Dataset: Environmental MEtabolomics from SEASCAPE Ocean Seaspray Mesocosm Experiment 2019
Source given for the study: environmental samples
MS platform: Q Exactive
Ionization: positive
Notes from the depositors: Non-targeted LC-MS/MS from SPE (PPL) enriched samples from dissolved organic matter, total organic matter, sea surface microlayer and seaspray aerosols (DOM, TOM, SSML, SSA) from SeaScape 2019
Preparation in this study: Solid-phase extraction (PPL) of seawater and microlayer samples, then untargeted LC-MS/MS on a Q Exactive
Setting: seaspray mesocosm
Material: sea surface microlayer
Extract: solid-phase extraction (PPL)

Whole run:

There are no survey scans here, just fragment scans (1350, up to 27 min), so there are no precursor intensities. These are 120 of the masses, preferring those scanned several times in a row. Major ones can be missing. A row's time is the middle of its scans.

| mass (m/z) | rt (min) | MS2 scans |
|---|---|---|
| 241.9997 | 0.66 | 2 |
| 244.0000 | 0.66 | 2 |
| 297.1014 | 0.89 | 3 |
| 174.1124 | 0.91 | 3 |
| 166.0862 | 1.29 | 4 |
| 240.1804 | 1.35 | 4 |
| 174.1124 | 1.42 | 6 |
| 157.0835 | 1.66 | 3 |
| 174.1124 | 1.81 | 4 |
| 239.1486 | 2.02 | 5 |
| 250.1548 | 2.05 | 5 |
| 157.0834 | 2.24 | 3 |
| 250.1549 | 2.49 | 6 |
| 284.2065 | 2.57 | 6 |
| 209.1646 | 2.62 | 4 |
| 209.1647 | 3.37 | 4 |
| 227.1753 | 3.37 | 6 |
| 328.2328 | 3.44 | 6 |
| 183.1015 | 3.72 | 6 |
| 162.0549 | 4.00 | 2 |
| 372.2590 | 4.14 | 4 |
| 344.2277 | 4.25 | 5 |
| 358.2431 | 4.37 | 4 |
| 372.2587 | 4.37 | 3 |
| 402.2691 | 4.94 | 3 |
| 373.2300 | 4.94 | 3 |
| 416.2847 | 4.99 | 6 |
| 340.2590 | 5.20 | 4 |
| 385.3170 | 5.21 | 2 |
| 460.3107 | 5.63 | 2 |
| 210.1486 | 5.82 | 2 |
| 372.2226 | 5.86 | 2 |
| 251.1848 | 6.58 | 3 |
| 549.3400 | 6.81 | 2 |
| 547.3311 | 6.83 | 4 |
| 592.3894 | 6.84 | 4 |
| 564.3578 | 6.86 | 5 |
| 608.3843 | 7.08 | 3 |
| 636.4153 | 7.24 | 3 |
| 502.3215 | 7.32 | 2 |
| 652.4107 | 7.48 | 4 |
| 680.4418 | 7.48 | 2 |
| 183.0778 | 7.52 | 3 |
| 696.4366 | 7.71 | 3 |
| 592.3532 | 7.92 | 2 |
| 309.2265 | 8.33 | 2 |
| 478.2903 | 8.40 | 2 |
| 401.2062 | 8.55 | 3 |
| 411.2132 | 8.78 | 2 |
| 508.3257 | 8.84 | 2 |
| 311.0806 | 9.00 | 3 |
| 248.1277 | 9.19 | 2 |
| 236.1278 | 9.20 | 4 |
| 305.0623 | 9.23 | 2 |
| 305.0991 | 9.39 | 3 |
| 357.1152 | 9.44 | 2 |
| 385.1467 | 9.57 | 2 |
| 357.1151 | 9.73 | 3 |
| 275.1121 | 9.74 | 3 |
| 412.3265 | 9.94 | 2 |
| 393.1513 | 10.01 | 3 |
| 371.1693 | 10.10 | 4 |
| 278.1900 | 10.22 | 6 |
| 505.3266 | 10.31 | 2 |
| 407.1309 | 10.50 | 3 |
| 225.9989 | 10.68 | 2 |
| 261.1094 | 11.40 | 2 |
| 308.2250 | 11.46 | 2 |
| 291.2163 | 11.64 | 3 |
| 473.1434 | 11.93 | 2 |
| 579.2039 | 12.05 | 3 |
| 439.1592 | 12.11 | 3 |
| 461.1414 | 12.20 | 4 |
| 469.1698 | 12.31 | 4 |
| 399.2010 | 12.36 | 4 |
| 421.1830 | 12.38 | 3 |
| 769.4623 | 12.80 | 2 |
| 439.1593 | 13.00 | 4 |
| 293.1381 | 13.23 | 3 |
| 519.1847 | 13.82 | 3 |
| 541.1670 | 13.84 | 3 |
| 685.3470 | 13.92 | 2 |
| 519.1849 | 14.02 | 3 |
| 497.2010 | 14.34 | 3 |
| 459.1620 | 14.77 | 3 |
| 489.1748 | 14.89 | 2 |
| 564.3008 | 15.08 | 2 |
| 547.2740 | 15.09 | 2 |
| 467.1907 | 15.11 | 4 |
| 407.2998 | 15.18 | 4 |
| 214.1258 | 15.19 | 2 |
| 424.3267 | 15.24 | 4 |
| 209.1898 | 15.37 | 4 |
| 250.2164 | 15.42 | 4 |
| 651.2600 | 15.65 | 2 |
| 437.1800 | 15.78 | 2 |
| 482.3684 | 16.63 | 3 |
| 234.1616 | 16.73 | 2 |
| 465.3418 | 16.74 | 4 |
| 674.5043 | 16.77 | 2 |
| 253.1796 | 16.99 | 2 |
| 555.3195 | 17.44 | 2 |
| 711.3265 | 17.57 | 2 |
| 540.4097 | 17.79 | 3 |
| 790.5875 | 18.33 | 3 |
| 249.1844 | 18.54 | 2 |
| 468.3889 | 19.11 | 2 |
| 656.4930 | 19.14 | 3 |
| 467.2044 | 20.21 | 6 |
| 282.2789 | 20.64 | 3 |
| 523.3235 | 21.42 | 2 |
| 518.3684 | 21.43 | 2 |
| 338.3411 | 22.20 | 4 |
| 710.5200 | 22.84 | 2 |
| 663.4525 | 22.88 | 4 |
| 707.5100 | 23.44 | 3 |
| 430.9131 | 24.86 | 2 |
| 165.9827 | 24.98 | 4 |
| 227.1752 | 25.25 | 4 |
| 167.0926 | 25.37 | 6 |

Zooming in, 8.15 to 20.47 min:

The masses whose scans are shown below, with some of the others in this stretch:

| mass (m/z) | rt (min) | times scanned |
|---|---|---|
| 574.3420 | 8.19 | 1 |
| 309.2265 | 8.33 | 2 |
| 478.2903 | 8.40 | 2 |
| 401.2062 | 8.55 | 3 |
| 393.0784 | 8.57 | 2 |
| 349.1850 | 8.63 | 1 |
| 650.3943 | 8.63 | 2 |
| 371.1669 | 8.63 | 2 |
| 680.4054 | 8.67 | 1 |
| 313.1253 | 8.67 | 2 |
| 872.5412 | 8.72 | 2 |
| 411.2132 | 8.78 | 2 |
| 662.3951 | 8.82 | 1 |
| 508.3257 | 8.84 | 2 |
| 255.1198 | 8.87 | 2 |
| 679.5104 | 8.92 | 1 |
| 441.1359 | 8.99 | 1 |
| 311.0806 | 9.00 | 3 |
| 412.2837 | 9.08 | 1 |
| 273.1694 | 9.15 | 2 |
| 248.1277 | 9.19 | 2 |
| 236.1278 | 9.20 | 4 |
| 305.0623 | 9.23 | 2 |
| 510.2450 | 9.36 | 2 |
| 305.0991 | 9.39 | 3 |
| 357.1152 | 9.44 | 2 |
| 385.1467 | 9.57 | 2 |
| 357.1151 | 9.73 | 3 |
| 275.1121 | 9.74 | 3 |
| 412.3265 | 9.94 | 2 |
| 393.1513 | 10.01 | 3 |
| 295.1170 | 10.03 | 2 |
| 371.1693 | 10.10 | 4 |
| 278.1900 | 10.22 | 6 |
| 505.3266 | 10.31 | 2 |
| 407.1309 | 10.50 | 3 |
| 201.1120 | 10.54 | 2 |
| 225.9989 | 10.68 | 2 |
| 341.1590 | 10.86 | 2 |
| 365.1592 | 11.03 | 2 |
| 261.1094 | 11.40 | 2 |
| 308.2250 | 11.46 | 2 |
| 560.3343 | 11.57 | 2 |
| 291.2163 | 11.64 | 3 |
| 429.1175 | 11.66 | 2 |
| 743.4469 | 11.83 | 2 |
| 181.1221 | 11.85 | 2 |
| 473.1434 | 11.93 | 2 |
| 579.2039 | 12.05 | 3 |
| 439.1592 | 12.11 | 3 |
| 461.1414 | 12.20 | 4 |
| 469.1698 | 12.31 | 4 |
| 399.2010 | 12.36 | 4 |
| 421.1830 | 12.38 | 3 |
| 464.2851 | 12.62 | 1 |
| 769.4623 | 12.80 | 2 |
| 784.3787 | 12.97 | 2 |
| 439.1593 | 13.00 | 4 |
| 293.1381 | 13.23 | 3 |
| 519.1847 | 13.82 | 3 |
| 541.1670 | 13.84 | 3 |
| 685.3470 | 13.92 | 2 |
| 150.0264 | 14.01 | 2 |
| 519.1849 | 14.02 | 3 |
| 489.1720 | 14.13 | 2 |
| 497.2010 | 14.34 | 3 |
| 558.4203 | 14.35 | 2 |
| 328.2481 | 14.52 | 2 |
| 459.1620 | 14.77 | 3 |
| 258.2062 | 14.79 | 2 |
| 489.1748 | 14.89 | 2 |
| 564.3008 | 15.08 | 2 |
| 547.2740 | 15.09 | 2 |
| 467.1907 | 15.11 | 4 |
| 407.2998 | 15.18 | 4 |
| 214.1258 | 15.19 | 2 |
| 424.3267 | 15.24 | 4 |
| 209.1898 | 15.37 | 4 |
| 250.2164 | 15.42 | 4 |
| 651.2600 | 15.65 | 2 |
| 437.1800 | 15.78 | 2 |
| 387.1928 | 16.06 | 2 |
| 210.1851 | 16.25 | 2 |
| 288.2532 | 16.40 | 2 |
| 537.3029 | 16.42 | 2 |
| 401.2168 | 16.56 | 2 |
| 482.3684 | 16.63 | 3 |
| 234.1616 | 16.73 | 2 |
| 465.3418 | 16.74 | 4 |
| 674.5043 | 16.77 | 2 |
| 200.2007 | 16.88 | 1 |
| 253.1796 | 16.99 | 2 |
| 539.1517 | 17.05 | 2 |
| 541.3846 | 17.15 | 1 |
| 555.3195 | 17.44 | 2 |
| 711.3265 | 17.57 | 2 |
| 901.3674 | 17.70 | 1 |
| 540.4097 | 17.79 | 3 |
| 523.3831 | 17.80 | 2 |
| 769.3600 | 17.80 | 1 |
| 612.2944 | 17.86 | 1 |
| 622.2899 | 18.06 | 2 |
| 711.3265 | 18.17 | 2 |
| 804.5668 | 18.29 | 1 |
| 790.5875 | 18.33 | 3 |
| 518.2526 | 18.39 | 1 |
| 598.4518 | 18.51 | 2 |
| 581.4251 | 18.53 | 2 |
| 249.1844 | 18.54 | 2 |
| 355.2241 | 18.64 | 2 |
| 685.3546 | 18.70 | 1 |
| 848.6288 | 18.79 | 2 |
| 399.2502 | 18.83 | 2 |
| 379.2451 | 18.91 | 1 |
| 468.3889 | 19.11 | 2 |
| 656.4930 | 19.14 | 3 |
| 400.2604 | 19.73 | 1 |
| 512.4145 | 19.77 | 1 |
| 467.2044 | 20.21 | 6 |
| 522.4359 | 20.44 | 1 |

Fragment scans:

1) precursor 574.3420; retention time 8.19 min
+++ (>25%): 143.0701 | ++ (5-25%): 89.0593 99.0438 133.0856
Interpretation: Assigned ions: 143.0701 C7H11O3+, 133.0856 C6H13O3+, 99.0438 C5H7O2+, 89.0593 C4H9O2+. C25H52NO13+; most likely C25H48O13 as [M+NH4]+. No structure assigned. Confidence 0.92.
Structure candidates for C25H48O13 [M+NH4]+, most likely first: C=CC(=O)OCCOCCOCCOCCOCCOCCOCCOCCOCCOCCOCCO (0.20) | CC(=O)CCC(=O)OCCOCCOCCOCCOCCOCCOCCOCCOCCOCCO (in silico) (0.13) | none of these (0.67)

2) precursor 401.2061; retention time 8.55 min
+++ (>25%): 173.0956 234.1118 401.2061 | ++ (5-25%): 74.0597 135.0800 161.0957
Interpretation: Fragments: 234.1118 C13H16NO3+, 173.0956 C12H13O+. C22H29N2O5+; most likely C22H28N2O5 as [M+H]+. No structure assigned. Confidence 0.88.
Structure candidates for C22H28N2O5 [M+H]+, most likely first: CC(Cc1ccc(OCC2CNC(=O)O2)cc1)NCC(O)COc1ccccc1 (in silico) (0.20) | none of these (0.80)

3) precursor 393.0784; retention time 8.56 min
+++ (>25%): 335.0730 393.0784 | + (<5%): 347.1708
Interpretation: C16H18NaO10+; most likely C16H18O10 as [M+Na]+. No structure assigned. This ion alone may not settle the call. Confidence 0.75.

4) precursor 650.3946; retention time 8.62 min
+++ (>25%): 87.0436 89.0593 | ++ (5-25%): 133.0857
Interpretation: Peaks explained: 133.0857 C6H13O3+, 89.0593 C4H9O2+, 87.0436 C4H7O2+. [M+NH4]+ of C28H56O15, probably CC(=O)OCCOCCOCCOCCOCCOCCOCCOCCOCCOCCOCCOCCOCCO. Confidence 0.74. Likely class: Carboxylic acids and derivatives.
Structure candidates for C28H56O15 [M+NH4]+, most likely first: CC(=O)OCCOCCOCCOCCOCCOCCOCCOCCOCCOCCOCCOCCOCCO (0.74) | none of these (0.26)

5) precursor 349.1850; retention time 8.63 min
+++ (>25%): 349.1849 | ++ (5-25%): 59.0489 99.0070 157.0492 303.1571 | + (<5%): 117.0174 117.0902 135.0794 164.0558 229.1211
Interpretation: C16H29O8+; most likely C16H28O8 as [M+H]+. No structure assigned. A better scan would help confirm this. Confidence 0.86.

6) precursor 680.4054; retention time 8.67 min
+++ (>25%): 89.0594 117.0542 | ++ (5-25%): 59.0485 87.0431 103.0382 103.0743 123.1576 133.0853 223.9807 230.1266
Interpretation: Peaks explained: 133.0853 C6H13O3+, 117.0542 C5H9O3+, 89.0594 C4H9O2+, 87.0431 C4H7O2+. [M+NH4]+ of C29H58O16; best candidate, uncertain: COC(=O)COCCOCCOCCOCCOCCOCCOCCOCCOCCOCCOCCOCCOCCO. Confidence 0.63.
Structure candidates for C29H58O16 [M+NH4]+, most likely first: COC(=O)COCCOCCOCCOCCOCCOCCOCCOCCOCCOCCOCCOCCOCCO (0.63) | O=C(O)CCOCCOCCOCCOCCOCCOCCOCCOCCOCCOCCOCCOCCOCCO (0.03) | none of these (0.34)

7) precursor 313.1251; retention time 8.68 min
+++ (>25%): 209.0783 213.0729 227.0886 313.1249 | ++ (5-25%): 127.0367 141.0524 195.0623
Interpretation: Peaks explained: 227.0886 C9H16NaO5+, 213.0729 C8H14NaO5+, 209.0783 C9H14NaO4+. C13H22NaO7+; most likely C13H22O7 as [M+Na]+. No structure assigned. Confidence 0.99.
Structure candidates for C13H22O7 [M+Na]+, most likely first: COC(=O)CC(C)OC(=O)CC(C)OC(=O)CC(C)O (0.13) | none of these (0.87)

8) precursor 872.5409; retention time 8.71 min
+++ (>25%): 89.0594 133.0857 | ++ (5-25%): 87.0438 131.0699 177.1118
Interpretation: Fragment formulas: 133.0857 C6H13O3+, 89.0594 C4H9O2+. [M+NH4]+ of C38H78O20, probably OCCOCCOCCOCCOCCOCCOCCOCCOCCOCCOCCOCCOCCOCCOCCOCCOCCOCCOCCO. Confidence 0.73. Likely class: Organooxygen compounds.
Structure candidates for C38H78O20 [M+NH4]+, most likely first: OCCOCCOCCOCCOCCOCCOCCOCCOCCOCCOCCOCCOCCOCCOCCOCCOCCOCCOCCO (0.73) | none of these (0.27)

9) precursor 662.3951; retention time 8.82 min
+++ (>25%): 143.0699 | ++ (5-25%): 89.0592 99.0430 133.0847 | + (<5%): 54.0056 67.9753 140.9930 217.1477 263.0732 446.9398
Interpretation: By mass alone: 143.0699 C7H11O3+, 89.0592 C4H9O2+. Commonly read as 89.0592 (polyethylene glycol unit), though other structures fit.

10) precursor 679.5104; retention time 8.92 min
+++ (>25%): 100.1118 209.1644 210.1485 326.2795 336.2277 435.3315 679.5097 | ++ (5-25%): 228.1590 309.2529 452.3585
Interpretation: Assigned product ions: 336.2277 C18H30N3O3+, 210.1485 C12H20NO2+, 209.1644 C12H21N2O+. Tentatively O=C1CCCCC(=O)NCCCCCCNC(=O)CCCCC(=O)NCCCCCCNC(=O)CCCCC(=O)NCCCCCCN1 or a related isomer (C36H66N6O6, [M+H]+). Confidence 0.51. Likely class: Lactams.
Structure candidates for C36H66N6O6 [M+H]+, most likely first: O=C1CCCCC(=O)NCCCCCCNC(=O)CCCCC(=O)NCCCCCCNC(=O)CCCCC(=O)NCCCCCCN1 (0.35) | none of these (0.65)

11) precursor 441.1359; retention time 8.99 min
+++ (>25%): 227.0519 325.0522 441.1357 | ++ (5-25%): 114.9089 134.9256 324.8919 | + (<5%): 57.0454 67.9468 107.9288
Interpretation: Fragment formulas: 325.0522 C12H14NaO9+, 227.0519 C8H12NaO6+. Best ion formula, uncertain: C18H26NaO11+. Confidence 0.71.

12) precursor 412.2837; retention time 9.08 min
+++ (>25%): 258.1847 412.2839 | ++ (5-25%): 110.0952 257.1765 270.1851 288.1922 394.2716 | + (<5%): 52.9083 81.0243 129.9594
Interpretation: Composition C26H38NO3+; not identified further. Confidence 1.00.

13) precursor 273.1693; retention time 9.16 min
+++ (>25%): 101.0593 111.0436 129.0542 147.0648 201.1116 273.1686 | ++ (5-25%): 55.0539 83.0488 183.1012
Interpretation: Composition C14H25O5+; not identified further. Confidence 0.98.

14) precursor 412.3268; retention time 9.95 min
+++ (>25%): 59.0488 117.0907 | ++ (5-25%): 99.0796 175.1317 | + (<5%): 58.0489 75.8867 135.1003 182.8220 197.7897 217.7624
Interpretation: Peaks explained: 117.0907 C6H13O2+, 59.0488 C3H7O+. C20H46NO7+; most likely C20H42O7 as [M+NH4]+. No structure assigned. Confidence 0.98. Likely class: Organooxygen compounds.
Structure candidates for C20H42O7 [M+NH4]+, most likely first: CCOC(C)COC(C)COC(C)COC(C)COC(C)COC(C)CO (0.24) | CCOCC(C)OCC(C)OCC(C)OCC(C)OCC(C)OCC(C)O (0.20) | none of these (0.56)

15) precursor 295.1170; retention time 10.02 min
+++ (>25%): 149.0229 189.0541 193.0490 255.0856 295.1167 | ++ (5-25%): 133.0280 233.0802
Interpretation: Peaks explained: 255.0856 C12H15O6+, 233.0802 C13H13O4+, 193.0490 C10H9O4+, 189.0541 C11H9O3+, 149.0229 C8H5O3+, 133.0280 C8H5O2+. Composition C15H19O6+; not identified further. Confidence 0.99.

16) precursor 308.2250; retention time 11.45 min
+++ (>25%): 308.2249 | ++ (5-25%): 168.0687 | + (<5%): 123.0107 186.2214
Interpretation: Assigned ions: 186.2214 C12H28N+, 168.0687 C5H14NO3S+. C15H34NO3S+; most likely C15H33NO3S as [M+H]+. No structure assigned. Confidence 0.82.
Structure candidates for C15H33NO3S [M+H]+, most likely first: decyl-dimethyl-(3-sulfopropyl)azanium, CCCCCCCCCC[N+](C)(C)CCCS(=O)(=O)[O-] (0.48) | none of these (0.52)

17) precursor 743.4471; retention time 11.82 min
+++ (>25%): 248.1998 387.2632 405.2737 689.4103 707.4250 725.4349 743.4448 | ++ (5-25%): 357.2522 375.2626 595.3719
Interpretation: Formula candidates: C41H63N2O10+, score 0.66. If right, neutral C41H62N2O10, [M+H]+. Under C41H63N2O10+: fragment formulas: 725.4349 C41H61N2O9+, 707.4250 C41H59N2O8+, 595.3719 C35H51N2O6+, 405.2737 C23H37N2O4+, 387.2632 C23H35N2O3+, 248.1998 C16H26NO+. Losses from the precursor: H2O to 725.4349, 2 H2O to 707.4250.

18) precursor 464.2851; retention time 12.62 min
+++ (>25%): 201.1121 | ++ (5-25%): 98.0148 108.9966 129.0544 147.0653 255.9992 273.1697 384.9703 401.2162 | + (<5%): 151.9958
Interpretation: Best ion formula, uncertain: C22H42NO9+. A better scan would help confirm this. Confidence 0.70.

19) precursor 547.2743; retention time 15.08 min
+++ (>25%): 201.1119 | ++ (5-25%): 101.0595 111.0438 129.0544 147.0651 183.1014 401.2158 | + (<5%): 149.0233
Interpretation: Assigned product ions: 201.1119 C10H17O4+, 147.0651 C6H11O4+, 129.0544 C6H9O3+. C26H43O12+; most likely C26H42O12 as [M+H]+. No structure assigned. Confidence 0.83. Likely class: Carboxylic acids and derivatives.
Structure candidates for C26H42O12 [M+H]+, most likely first: O=C(O)CCCCC(=O)OCCCCOC(=O)CCCCC(=O)OCCCCOC(=O)CCCCC(=O)O (in silico) (0.16) | none of these (0.84)

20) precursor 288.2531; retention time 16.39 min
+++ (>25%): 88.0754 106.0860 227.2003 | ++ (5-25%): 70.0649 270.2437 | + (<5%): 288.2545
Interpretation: Fragment formulas: 227.2003 C14H27O2+, 106.0860 C4H12NO2+, 88.0754 C4H10NO+. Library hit: Lauryl diethanolamide; C16H33NO3; [M+H]+; CCCCCCCCCCCC(=O)N(CCO)CCO. Chain isomers are possible.

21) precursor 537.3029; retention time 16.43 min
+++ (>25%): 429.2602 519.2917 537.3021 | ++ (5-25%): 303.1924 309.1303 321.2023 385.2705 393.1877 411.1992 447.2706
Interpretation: Fragment formulas: 519.2917 C27H44NaO8+, 429.2602 C24H38NaO5+, 393.1877 C19H30NaO7+, 321.2023 C17H30NaO4+. C27H46NaO9+; most likely C27H46O9 as [M+Na]+. No structure assigned. Confidence 0.99.

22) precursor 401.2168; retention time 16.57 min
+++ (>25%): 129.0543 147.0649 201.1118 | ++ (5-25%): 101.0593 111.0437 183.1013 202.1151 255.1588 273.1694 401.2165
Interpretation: Fragments: 201.1118 C10H17O4+, 129.0543 C6H9O3+. Composition C20H33O8+; not identified further. Confidence 1.00. Likely class: Carboxylic acids and derivatives.

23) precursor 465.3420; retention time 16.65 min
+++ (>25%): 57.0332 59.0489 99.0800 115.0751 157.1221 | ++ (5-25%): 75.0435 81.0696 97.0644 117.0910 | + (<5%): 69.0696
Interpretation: Fragment formulas: 157.1221 C9H17O2+, 115.0751 C6H11O2+, 59.0489 C3H7O+, 57.0332 C3H5O+. Composition C24H49O8+; not identified further. Confidence 0.99.

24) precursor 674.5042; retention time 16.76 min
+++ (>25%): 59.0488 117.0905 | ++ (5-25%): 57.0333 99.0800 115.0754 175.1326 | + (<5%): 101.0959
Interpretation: Fragments: 117.0905 C6H13O2+, 115.0754 C6H11O2+, 59.0488 C3H7O+, 57.0333 C3H5O+. Best structure, with high confidence: PPG (11), CC(O)COC(C)COC(C)COC(C)COC(C)COC(C)COC(C)COC(C)COC(C)COC(C)COC(C)CO (C33H68O12, [M+NH4]+). Confidence 0.93. Likely class: Organooxygen compounds.
Structure candidates for C33H68O12 [M+NH4]+, most likely first: PPG (11), CC(O)COC(C)COC(C)COC(C)COC(C)COC(C)COC(C)COC(C)COC(C)COC(C)COC(C)CO (0.93) | none of these (0.07)

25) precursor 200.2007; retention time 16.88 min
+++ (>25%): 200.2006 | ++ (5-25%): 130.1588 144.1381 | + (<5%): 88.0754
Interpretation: Assigned product ions: 144.1381 C8H18NO+, 130.1588 C8H20N+, 88.0754 C4H10NO+. C12H26NO+; most likely C12H25NO as [M+H]+. No structure assigned. Confidence 0.99.
Structure candidates for C12H25NO [M+H]+, most likely first: N,N-dibutylbutanamide, CCCCN(CCCC)C(=O)CCC (0.28) | N,N-dibutyl-2-methylpropanamide, CCCCN(CCCC)C(=O)C(C)C (0.14) | none of these (0.58)

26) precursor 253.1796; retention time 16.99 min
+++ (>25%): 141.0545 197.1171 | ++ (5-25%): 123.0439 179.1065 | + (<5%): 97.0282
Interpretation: Assigned product ions: 197.1171 C11H17O3+, 179.1065 C11H15O2+, 141.0545 C7H9O3+, 123.0439 C7H7O2+. C15H25O3+; most likely C15H24O3 as [M+H]+. No structure assigned. Confidence 0.94.
Structure candidates for C15H24O3 [M+H]+, most likely first: 5,7-ditert-butyl-8-oxabicyclo[3.2.1]octane-3,6-dione, CC(C)(C)C1C(=O)C2(C(C)(C)C)CC(=O)CC1O2 (0.09) | CC(C)(C)CC(=O)C=CC=CC(=O)OC(C)(C)C (in silico) (0.04) | none of these (0.87)

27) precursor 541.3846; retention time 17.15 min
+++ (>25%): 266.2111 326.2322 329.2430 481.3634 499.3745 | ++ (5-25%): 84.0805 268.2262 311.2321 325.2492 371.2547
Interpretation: Assigned product ions: 499.3745 C27H51N2O6+, 329.2430 C17H33N2O4+, 266.2111 C16H28NO2+. C29H53N2O7+; most likely C29H52N2O7 as [M+H]+. No structure assigned. Confidence 0.75.

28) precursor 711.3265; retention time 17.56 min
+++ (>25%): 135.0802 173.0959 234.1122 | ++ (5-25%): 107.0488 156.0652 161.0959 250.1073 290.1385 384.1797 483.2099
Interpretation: Assigned ions: 234.1122 C13H16NO3+, 173.0959 C12H13O+, 135.0802 C9H11O+. Best ion formula, uncertain: C41H47N2O9+. Confidence 0.71.

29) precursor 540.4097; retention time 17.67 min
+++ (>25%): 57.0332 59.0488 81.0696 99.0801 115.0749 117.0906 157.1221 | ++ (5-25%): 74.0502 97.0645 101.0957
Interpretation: Fragments: 157.1221 C9H17O2+, 117.0906 C6H13O2+, 115.0749 C6H11O2+, 99.0801 C6H11O+, 59.0488 C3H7O+, 57.0332 C3H5O+. C27H58NO9+; most likely C27H54O9 as [M+NH4]+. No structure assigned. Confidence 0.89. Likely class: Organooxygen compounds.
Structure candidates for C27H54O9 [M+NH4]+, most likely first: C=CCOCC(C)OCC(C)OCC(C)OCC(C)OCC(C)OCC(C)OCC(C)OCC(C)O (in silico) (0.19) | C=CCOC(C)COC(C)COC(C)COC(C)COC(C)COC(C)COC(C)COC(C)CO (in silico) (0.03) | none of these (0.78)

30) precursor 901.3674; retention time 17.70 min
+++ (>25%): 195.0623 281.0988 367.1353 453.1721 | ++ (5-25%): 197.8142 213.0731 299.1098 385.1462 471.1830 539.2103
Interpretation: [M+Na]+ of C40H62O21, probably CC(O)CC(=O)OC(C)CC(=O)OC(C)CC(=O)OC(C)CC(=O)OC(C)CC(=O)OC(C)CC(=O)OC(C)CC(=O)OC(C)CC(=O)OC(C)CC(=O)OC(C)CC(=O)O. Confidence 0.75. Likely class: Carboxylic acids and derivatives.
Structure candidates for C40H62O21 [M+Na]+, most likely first: CC(O)CC(=O)OC(C)CC(=O)OC(C)CC(=O)OC(C)CC(=O)OC(C)CC(=O)OC(C)CC(=O)OC(C)CC(=O)OC(C)CC(=O)OC(C)CC(=O)OC(C)CC(=O)O (0.75) | none of these (0.25)

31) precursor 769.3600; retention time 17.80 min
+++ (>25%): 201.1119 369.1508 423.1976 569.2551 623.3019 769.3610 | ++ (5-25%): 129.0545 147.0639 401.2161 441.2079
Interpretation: C36H58NaO16+; most likely C36H58O16 as [M+Na]+. No structure assigned. This ion alone may not settle the call. Confidence 0.73.

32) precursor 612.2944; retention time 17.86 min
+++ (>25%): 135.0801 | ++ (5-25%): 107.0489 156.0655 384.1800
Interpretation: C37H42NO7+; most likely C37H41NO7 as [M+H]+. No structure assigned. Confidence 0.84. Likely class: Benzene and substituted derivatives.

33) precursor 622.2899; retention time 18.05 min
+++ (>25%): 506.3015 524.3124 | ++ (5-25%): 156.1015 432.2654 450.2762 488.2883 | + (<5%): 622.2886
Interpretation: Formula candidates: C33H46NNaO7P+, score 0.24. Losses from the precursor: H3PO4 to 524.3124. By mass alone: 156.1015 C8H14NO2+.

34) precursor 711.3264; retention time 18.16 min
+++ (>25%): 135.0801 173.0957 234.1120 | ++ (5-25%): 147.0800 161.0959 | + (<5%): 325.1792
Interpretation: Fragment formulas: 234.1120 C13H16NO3+, 173.0957 C12H13O+, 135.0801 C9H11O+. Best ion formula, uncertain: C41H47N2O9+. Confidence 0.71.

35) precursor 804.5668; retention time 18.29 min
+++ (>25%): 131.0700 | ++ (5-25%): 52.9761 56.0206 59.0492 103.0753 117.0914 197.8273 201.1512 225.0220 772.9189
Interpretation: Assigned product ions: 131.0700 C6H11O3+, 117.0914 C6H13O2+, 103.0753 C5H11O2+, 59.0492 C3H7O+. Best ion formula, uncertain: C39H82NO15+. Confidence 0.66.
Structure candidates for C39H78O15 [M+NH4]+, most likely first: CC(O)COC(C)COC(C)COC(C)COC(C)COC(C)COC(C)COC(C)COC(C)COC(C)COC(C)COC(C)COCCC(=O)O (0.08) | CC(O)COC(C)COC(C)COC(C)COC(C)COC(C)COC(C)COC(C)COC(C)COC(C)COC(C)COC(C)COC(C)C(=O)O (in silico) (0.06) | none of these (0.86)

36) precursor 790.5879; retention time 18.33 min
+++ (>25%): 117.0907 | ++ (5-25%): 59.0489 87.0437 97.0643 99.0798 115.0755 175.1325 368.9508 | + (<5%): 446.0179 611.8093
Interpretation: Assigned ions: 175.1325 C9H19O3+, 117.0907 C6H13O2+, 115.0755 C6H11O2+, 99.0798 C6H11O+, 97.0643 C6H9O+, 59.0489 C3H7O+. [M+NH4]+ of C39H80O14, probably CC(O)COC(C)COC(C)COC(C)COC(C)COC(C)COC(C)COC(C)COC(C)COC(C)COC(C)COC(C)COC(C)CO. Confidence 0.74. Likely class: Organooxygen compounds.
Structure candidates for C39H80O14 [M+NH4]+, most likely first: CC(O)COC(C)COC(C)COC(C)COC(C)COC(C)COC(C)COC(C)COC(C)COC(C)COC(C)COC(C)COC(C)CO (0.74) | none of these (0.26)

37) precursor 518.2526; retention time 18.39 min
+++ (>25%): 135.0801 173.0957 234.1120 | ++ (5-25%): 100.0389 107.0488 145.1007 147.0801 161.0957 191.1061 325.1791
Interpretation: Assigned product ions: 234.1120 C13H16NO3+, 173.0957 C12H13O+, 161.0957 C11H13O+, 147.0801 C10H11O+, 135.0801 C9H11O+, 107.0488 C7H7O+. Best ion formula, uncertain: C31H36NO6+. Confidence 0.58.
Structure candidates for C31H35NO6 [M+H]+, most likely first: C=CCc1ccccc1OCC(O)COc1ccc(C(C)(C)c2ccc(OCC3CNC(=O)O3)cc2)cc1 (in silico) (0.13) | none of these (0.87)

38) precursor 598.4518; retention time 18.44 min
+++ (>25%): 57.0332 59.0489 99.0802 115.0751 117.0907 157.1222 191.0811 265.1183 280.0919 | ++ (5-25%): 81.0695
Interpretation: Fragments: 115.0751 C6H11O2+, 57.0332 C3H5O+. Best ion formula, uncertain: C30H64NO10+. Confidence 0.58.

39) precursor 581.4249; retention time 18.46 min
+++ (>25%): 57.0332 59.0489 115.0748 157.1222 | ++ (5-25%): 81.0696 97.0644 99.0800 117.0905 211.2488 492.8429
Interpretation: Fragment formulas: 157.1222 C9H17O2+, 115.0748 C6H11O2+, 99.0800 C6H11O+, 81.0696 C6H9+, 59.0489 C3H7O+, 57.0332 C3H5O+. C30H61O10+; most likely C30H60O10 as [M+H]+. No structure assigned. Confidence 0.73. Likely class: Organooxygen compounds.
Structure candidates, most likely first: C=CCOCC(C)OCC(C)OCC(C)OCC(C)OCC(C)OCC(C)OCC(C)OCC(C)OCC(C)O as [M+H]+ (in silico) (0.09) | PPG (10), CC(O)COC(C)COC(C)COC(C)COC(C)COC(C)COC(C)COC(C)COC(C)COC(C)CO as [M+H-H2O]+ (0.09) | C=CCOC(C)COC(C)COC(C)COC(C)COC(C)COC(C)COC(C)COC(C)COC(C)CO as [M+H]+ (in silico) (0.05) | C=CCOCC(C)OCC(C)OCC(C)OCC(C)O as [2M+H]+ (0.05) | none of these (0.72)

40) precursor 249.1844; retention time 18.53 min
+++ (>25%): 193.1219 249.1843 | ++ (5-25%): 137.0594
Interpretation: Fragments: 193.1219 C12H17O2+, 137.0594 C8H9O2+. [M+H]+ of C16H24O2, probably 3',5'-Bis(tert-butyl)-4'-hydroxyacetophenone, CC(=O)c1cc(C(C)(C)C)c(O)c(C(C)(C)C)c1. Confidence 0.85.
Structure candidates for C16H24O2 [M+H]+, most likely first: 3',5'-Bis(tert-butyl)-4'-hydroxyacetophenone, CC(=O)c1cc(C(C)(C)C)c(O)c(C(C)(C)C)c1 (0.85) | 1-(3,5-dibutyl-4-hydroxyphenyl)ethanone, CCCCc1cc(C(C)=O)cc(CCCC)c1O (0.04) | none of these (0.11)

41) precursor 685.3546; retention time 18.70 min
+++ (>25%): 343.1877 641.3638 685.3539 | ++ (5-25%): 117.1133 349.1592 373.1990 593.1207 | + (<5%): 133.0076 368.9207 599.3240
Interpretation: C36H54NaO11+; most likely C36H54O11 as [M+Na]+. No structure assigned. A better scan would help confirm this. Confidence 0.76.

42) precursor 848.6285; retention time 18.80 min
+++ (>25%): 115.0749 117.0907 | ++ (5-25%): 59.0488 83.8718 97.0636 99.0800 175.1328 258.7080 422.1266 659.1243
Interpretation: Fragment formulas: 175.1328 C9H19O3+, 117.0907 C6H13O2+, 115.0749 C6H11O2+, 99.0800 C6H11O+, 97.0636 C6H9O+, 59.0488 C3H7O+. [M+NH4]+ of C42H86O15, probably CC(O)COC(C)COC(C)COC(C)COC(C)COC(C)COC(C)COC(C)COC(C)COC(C)COC(C)COC(C)COC(C)COC(C)CO. Confidence 0.71.
Structure candidates for C42H86O15 [M+NH4]+, most likely first: CC(O)COC(C)COC(C)COC(C)COC(C)COC(C)COC(C)COC(C)COC(C)COC(C)COC(C)COC(C)COC(C)COC(C)CO (0.71) | none of these (0.29)

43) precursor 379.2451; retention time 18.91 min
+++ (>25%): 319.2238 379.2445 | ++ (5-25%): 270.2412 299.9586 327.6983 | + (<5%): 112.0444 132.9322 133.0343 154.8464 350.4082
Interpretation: Best ion formula, uncertain: C20H36NaO5+. Confidence 0.81.

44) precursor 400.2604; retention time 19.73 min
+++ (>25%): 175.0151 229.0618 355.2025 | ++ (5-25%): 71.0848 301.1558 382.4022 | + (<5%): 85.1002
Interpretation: Formula candidates: C21H39NO4P+, score 0.74. Under C21H39NO4P+: fragments: 355.2025 C19H32O4P+, 229.0618 C10H14O4P+. Losses from the precursor: C2H7N to 355.2025.

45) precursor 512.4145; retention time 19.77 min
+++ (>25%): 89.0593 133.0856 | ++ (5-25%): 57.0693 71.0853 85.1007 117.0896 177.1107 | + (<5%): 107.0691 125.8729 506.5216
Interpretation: Tentatively Dodecylheptaglycol, CCCCCCCCCCCCOCCOCCOCCOCCOCCOCCOCCO or a related isomer (C26H54O8, [M+NH4]+). Confidence 0.58. Likely class: Organooxygen compounds. A better scan would help confirm this.

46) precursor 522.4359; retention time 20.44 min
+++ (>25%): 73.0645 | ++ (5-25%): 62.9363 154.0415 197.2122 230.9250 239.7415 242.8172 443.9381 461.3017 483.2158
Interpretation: Best ion formula, uncertain: C28H60NO7+. This ion alone may not settle the call. Confidence 0.76.

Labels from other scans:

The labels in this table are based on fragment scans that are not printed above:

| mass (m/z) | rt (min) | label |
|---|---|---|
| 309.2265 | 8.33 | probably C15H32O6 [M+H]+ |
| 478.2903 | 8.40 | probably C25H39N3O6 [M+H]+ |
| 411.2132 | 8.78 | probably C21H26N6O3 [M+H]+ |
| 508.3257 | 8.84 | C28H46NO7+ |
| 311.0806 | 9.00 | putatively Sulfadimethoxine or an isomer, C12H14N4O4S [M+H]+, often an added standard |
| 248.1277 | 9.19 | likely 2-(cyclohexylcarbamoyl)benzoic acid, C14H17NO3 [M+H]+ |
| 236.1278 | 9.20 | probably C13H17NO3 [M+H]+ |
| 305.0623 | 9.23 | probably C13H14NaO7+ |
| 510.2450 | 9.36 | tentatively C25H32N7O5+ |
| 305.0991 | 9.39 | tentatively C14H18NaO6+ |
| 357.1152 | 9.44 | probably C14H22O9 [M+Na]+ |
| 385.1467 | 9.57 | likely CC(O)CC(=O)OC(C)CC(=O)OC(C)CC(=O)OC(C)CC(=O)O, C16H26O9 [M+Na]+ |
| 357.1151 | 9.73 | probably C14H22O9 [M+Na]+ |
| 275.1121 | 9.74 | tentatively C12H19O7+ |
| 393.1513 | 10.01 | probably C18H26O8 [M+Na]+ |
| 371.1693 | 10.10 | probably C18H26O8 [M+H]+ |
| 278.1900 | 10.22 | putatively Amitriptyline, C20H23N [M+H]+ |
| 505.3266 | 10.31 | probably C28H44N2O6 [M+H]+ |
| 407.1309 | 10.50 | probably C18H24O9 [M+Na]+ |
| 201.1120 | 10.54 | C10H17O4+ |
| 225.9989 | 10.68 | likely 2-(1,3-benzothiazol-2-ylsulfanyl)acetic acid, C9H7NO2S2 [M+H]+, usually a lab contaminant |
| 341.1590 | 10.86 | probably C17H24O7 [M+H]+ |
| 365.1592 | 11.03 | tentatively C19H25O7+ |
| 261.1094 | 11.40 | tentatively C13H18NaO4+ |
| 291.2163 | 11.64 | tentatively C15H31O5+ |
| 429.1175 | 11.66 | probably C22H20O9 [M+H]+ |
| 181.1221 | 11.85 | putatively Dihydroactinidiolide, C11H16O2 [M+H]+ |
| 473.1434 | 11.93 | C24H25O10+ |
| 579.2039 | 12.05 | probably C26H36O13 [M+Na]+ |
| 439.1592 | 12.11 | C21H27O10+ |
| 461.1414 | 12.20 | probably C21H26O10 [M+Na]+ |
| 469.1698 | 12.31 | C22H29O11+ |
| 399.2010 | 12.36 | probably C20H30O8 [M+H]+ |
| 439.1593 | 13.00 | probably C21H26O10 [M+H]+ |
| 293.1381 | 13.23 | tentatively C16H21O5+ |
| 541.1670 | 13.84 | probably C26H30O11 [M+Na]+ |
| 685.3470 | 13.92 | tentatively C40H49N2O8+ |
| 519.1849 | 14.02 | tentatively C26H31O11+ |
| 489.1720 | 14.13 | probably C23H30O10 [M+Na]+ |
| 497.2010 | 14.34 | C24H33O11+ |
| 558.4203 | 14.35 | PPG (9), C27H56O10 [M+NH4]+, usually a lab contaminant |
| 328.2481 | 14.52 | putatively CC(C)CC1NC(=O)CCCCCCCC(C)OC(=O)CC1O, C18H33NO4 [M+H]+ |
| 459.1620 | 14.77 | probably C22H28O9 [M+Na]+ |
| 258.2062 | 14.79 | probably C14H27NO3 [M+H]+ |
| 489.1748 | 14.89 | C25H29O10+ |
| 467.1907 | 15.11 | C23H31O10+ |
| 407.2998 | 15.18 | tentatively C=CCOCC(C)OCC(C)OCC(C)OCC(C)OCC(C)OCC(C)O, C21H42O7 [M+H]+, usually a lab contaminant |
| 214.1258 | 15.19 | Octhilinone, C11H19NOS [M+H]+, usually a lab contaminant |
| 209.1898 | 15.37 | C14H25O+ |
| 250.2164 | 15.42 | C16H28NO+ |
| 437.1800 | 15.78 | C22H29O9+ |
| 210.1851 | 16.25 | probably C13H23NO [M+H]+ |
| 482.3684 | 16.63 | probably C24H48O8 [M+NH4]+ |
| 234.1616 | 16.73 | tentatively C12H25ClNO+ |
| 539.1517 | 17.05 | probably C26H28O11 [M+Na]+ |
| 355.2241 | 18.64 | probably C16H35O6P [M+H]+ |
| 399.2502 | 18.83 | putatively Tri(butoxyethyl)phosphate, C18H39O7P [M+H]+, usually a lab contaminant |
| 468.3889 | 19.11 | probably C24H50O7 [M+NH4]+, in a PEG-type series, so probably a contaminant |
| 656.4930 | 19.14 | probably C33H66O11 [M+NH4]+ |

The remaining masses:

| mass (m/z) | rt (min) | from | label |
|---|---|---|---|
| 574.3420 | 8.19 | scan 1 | probably C25H48O13 [M+NH4]+ |
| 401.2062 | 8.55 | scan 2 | probably C22H28N2O5 [M+H]+ |
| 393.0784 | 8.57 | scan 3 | probably C16H18O10 [M+Na]+ |
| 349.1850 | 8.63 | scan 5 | probably C16H28O8 [M+H]+ |
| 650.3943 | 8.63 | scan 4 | likely CC(=O)OCCOCCOCCOCCOCCOCCOCCOCCOCCOCCOCCOCCOCCO, C28H56O15 [M+NH4]+, usually a lab contaminant |
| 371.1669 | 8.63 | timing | probably [M+Na]+ of the molecule that gives 349.1850 (C16H28O8) |
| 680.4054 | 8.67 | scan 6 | tentatively COC(=O)COCCOCCOCCOCCOCCOCCOCCOCCOCCOCCOCCOCCOCCO, C29H58O16 [M+NH4]+, usually a lab contaminant |
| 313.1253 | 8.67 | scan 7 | probably C13H22O7 [M+Na]+ |
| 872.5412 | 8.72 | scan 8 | likely OCCOCCOCCOCCOCCOCCOCCOCCOCCOCCOCCOCCOCCOCCOCCOCCOCCOCCOCCO, C38H78O20 [M+NH4]+, usually a lab contaminant |
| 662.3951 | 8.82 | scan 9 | unlabelled |
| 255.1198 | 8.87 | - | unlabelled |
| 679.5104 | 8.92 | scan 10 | tentatively O=C1CCCCC(=O)NCCCCCCNC(=O)CCCCC(=O)NCCCCCCNC(=O)CCCCC(=O)NCCCCCCN1 or an isomer, C36H66N6O6 [M+H]+, usually a lab contaminant |
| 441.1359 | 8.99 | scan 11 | tentatively C18H26NaO11+ |
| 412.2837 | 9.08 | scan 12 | C26H38NO3+ |
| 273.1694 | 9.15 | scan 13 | C14H25O5+ |
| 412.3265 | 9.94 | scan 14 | probably C20H42O7 [M+NH4]+ |
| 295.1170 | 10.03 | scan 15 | C15H19O6+ |
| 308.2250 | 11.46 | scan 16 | probably C15H33NO3S [M+H]+ |
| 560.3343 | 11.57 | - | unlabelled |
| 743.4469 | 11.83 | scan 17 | unlabelled |
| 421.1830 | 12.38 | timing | probably [M+Na]+ of the molecule that gives 399.2010 (C20H30O8) |
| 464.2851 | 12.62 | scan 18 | tentatively C22H42NO9+ |
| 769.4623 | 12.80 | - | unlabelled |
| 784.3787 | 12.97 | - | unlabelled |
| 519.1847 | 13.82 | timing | probably [M+H]+ of the molecule that gives 541.1670 (C26H30O11) |
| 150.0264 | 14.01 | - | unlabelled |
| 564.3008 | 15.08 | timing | probably [M+NH4]+ of the molecule that gives 547.2740 (C26H42O12) |
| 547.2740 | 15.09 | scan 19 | probably C26H42O12 [M+H]+ |
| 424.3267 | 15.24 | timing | probably [M+NH4]+ of the molecule that gives 407.2998 (tentatively C=CCOCC(C)OCC(C)OCC(C)OCC(C)OCC(C)OCC(C)O), usually a lab contaminant |
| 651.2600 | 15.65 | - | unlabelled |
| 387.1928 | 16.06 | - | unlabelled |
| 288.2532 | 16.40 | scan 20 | putatively Lauryl diethanolamide or an isomer, C16H33NO3 [M+H]+, usually a lab contaminant |
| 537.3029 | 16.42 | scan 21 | probably C27H46O9 [M+Na]+ |
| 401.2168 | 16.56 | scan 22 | C20H33O8+ |
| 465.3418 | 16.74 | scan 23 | C24H49O8+ |
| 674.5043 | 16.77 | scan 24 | PPG (11), C33H68O12 [M+NH4]+, usually a lab contaminant |
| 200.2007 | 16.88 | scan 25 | probably C12H25NO [M+H]+ |
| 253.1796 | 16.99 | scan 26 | probably C15H24O3 [M+H]+ |
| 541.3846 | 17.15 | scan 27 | probably C29H52N2O7 [M+H]+ |
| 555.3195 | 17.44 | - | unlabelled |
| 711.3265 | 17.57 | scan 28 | tentatively C41H47N2O9+ |
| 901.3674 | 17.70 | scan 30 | likely CC(O)CC(=O)OC(C)CC(=O)OC(C)CC(=O)OC(C)CC(=O)OC(C)CC(=O)OC(C)CC(=O)OC(C)CC(=O)OC(C)CC(=O)OC(C)CC(=O)OC(C)CC(=O)O, C40H62O21 [M+Na]+ |
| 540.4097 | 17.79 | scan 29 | probably C27H54O9 [M+NH4]+ |
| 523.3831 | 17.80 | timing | probably [M+H]+ of the molecule that gives 540.4097 (C27H54O9) |
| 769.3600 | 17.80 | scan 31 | probably C36H58O16 [M+Na]+ |
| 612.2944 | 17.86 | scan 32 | probably C37H41NO7 [M+H]+ |
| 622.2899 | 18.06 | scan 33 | unlabelled |
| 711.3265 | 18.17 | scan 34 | tentatively C41H47N2O9+ |
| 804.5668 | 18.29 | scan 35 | tentatively C39H82NO15+ |
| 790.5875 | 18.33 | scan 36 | likely CC(O)COC(C)COC(C)COC(C)COC(C)COC(C)COC(C)COC(C)COC(C)COC(C)COC(C)COC(C)COC(C)CO, C39H80O14 [M+NH4]+, usually a lab contaminant |
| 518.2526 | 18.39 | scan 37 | tentatively C31H36NO6+ |
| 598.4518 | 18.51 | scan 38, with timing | probably [M+NH4]+ of the molecule that gives 581.4251 (C30H60O10) |
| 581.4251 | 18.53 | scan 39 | probably C30H60O10 [M+H]+ |
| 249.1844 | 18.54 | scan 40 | likely 3',5'-Bis(tert-butyl)-4'-hydroxyacetophenone, C16H24O2 [M+H]+, usually a lab contaminant |
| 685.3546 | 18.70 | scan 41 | probably C36H54O11 [M+Na]+ |
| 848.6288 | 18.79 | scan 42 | likely CC(O)COC(C)COC(C)COC(C)COC(C)COC(C)COC(C)COC(C)COC(C)COC(C)COC(C)COC(C)COC(C)COC(C)CO, C42H86O15 [M+NH4]+, usually a lab contaminant |
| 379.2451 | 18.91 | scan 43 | tentatively C20H36NaO5+ |
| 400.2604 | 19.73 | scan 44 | unlabelled |
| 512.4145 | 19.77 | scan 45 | tentatively Dodecylheptaglycol or an isomer, C26H54O8 [M+NH4]+, usually a lab contaminant |
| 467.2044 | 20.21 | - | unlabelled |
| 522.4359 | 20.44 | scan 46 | tentatively C28H60NO7+ |

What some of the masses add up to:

- At 8.63 min, 2 masses probably come from one molecule, C16H28O8: 349.1850 [M+H]+ and 371.1669 [M+Na]+.
- At 12.36 min, 2 masses probably come from one molecule, C20H30O8: 399.2010 [M+H]+ and 421.1830 [M+Na]+.
- At 13.84 min, 2 masses probably come from one molecule, C26H30O11: 541.1670 [M+Na]+ and 519.1847 [M+H]+.
- At 15.09 min, 2 masses probably come from one molecule, C26H42O12: 547.2740 [M+H]+ and 564.3008 [M+NH4]+.
- At 15.18 min, 2 masses probably come from one molecule, tentatively C=CCOCC(C)OCC(C)OCC(C)OCC(C)OCC(C)OCC(C)O (C21H42O7), usually a lab contaminant: 407.2998 [M+H]+ and 424.3267 [M+NH4]+.
- At 17.79 min, 2 masses probably come from one molecule, C27H54O9: 540.4097 [M+NH4]+ and 523.3831 [M+H]+.
- At 18.53 min, 2 masses probably come from one molecule, C30H60O10: 581.4251 [M+H]+ and 598.4518 [M+NH4]+.